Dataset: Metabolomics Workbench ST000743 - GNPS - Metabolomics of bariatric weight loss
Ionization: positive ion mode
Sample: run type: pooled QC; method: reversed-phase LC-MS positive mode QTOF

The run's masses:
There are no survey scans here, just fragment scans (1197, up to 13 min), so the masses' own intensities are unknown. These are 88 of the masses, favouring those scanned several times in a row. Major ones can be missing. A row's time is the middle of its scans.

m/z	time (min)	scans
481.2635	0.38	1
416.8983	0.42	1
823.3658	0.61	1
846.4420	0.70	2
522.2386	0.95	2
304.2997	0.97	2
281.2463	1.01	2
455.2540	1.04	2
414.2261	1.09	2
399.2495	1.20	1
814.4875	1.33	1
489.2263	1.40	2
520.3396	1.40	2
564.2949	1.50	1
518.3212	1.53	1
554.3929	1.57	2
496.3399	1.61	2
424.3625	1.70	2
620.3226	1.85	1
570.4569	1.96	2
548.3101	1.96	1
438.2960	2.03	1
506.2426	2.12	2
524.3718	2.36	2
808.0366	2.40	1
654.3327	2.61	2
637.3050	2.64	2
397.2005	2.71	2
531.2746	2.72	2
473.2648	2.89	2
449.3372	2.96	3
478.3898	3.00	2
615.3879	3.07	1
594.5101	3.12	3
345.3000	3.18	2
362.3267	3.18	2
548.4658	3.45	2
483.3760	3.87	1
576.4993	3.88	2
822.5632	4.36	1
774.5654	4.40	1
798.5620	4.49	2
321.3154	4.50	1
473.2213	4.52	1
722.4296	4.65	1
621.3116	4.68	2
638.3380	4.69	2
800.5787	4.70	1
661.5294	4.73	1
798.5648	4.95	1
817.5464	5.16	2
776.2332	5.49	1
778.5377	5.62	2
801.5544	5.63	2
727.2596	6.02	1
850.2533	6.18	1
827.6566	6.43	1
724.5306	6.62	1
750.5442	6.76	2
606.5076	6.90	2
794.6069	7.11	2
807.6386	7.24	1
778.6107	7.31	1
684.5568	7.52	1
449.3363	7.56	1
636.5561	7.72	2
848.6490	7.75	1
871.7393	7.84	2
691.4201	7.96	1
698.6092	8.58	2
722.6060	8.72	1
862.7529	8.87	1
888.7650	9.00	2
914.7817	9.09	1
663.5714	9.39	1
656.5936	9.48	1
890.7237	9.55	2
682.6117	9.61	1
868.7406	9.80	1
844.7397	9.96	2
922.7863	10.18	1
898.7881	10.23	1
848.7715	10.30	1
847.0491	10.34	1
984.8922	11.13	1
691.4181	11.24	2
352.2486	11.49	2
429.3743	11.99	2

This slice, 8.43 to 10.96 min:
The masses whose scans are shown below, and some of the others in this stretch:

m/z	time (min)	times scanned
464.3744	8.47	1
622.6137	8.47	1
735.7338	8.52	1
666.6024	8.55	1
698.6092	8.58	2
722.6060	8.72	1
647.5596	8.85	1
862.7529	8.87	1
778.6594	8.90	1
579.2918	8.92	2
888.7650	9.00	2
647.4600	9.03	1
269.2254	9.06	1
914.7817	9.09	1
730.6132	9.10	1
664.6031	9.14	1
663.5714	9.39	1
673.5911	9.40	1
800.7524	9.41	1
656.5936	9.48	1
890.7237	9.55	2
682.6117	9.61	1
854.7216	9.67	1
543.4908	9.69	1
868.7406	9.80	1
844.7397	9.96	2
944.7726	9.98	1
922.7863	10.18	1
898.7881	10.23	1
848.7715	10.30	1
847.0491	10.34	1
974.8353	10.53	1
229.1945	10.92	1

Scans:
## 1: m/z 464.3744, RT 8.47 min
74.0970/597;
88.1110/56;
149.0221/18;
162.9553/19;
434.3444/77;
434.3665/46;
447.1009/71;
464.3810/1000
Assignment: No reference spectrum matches. Formula candidates: C28H50NO4+, score 0.30. By mass alone: 74.0970 C4H12N+.

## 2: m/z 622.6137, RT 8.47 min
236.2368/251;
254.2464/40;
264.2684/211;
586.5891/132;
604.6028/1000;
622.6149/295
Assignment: A weak lead: Cer 40:1;O2, C40H79NO3, [M+H]+.
Peak assignments:
  236.2368: C16H30N+
  264.2684: C18H34N+
  586.5891: C40H76NO+ (2 H2O lost)
  604.6028: C40H78NO2+ (H2O lost)
  622.6149: C40H80NO3+ (precursor)

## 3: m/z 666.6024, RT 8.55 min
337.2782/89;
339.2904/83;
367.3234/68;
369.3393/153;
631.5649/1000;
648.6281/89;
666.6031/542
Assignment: Likely formula C41H76O5 ([M+NH4]+, ion C41H80NO5+). This scan alone may not settle the call.
Peak assignments:
  339.2904: C21H39O3+
  631.5649: C41H75O4+ (H2O + NH3 lost)
  666.6031: C41H80NO5+ (precursor)

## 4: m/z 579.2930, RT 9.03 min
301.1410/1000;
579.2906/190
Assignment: [2M+Na]+ of C16H22O4; probably Dibutyl phthalate, CCCCOC(=O)c1ccccc1C(=O)OCCCC or a near isomer. Class: Benzene and substituted derivatives. Another ion of the same compound would help confirm this.
Peak assignments:
  301.1410: C16H22NaO4+
  579.2906: C32H44NaO8+ (precursor)

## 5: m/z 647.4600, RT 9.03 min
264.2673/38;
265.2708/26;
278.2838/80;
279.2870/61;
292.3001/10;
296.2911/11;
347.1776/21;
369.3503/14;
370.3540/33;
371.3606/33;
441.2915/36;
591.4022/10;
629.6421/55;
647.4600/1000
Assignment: Tentative composition C42H64O3P+. This spectrum alone may not be enough to confirm it.

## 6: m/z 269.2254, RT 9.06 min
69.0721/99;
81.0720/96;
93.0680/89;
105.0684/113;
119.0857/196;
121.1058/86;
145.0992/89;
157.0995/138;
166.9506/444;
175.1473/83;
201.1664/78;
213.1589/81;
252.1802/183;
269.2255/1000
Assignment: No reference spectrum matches. No confident formula. By mass alone: 119.0857 C9H11+.

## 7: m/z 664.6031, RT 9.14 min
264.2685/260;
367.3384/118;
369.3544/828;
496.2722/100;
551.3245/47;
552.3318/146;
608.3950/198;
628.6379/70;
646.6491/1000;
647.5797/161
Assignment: Composition C45H78NO2+; not identified further. This scan alone may not settle the call.

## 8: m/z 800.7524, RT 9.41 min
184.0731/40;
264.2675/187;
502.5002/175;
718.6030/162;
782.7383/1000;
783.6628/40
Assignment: Likely formula C52H97NO4 ([M+H]+, ion C52H98NO4+).
Chance of each structure for C52H97NO4 [M+H]+:
  18% CCCCCC=CCC=CCCCCCCCC(=O)OCC(NC(=O)CCCCCCCCCCCCCCC)C(O)C=CCCCCCCCCCCCCC (in silico)
  82% none of these
Peak assignments:
  264.2675: C18H34N+
  502.5002: C34H64NO+
  782.7383: C52H96NO3+ (H2O lost)

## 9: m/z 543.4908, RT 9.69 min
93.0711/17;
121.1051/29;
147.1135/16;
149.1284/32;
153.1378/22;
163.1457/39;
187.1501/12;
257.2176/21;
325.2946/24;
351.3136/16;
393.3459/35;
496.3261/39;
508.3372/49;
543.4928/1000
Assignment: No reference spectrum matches. No confident formula. By mass alone: 153.1378 C9H17N2+, 149.1284 C6H17N2O2+.

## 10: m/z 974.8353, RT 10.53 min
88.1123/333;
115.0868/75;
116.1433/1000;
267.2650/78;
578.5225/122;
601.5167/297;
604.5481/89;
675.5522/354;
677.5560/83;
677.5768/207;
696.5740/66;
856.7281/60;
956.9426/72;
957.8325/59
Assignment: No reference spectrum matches. No confident formula. By mass alone: 116.1433 C7H18N+, 115.0868 C5H11N2O+, 88.1123 C5H14N+.

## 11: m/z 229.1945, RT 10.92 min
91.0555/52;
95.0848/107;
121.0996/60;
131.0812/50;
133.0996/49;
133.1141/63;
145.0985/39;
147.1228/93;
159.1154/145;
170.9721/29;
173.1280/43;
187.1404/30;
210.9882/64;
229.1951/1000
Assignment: Tentative composition C17H25+. This spectrum alone may not be enough to confirm it.

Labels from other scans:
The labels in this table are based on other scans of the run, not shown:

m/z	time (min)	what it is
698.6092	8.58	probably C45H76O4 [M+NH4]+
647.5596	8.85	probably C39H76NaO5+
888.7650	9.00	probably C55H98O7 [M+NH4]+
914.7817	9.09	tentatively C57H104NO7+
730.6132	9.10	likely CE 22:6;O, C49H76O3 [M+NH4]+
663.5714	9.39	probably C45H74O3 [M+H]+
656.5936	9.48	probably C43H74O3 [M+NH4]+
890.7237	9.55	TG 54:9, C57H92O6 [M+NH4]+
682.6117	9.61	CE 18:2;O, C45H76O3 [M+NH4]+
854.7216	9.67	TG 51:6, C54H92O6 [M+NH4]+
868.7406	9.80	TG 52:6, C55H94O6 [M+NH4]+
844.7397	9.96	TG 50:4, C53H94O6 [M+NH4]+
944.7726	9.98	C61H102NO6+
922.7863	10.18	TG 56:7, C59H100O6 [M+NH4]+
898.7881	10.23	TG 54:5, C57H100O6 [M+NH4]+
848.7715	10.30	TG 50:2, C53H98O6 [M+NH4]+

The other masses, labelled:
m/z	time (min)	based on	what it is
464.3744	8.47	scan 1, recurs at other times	unknown (perhaps background, or a peak's tail)
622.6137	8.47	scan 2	tentatively Cer 40:1;O2, C40H79NO3 [M+H]+
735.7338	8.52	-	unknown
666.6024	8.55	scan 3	probably C41H76O5 [M+NH4]+
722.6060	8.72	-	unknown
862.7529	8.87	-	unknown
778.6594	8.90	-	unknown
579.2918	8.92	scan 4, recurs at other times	likely Dibutyl phthalate or an isomer, C16H22O4 [2M+Na]+, usually a lab contaminant (perhaps background, or a peak's tail)
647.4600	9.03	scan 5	tentatively C42H64O3P+
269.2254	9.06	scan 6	unknown
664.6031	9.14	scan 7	probably C45H78NO2+
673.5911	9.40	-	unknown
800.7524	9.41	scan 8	probably C52H97NO4 [M+H]+
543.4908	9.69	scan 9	unknown
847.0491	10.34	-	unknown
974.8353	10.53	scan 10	unknown
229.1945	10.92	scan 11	tentatively C17H25+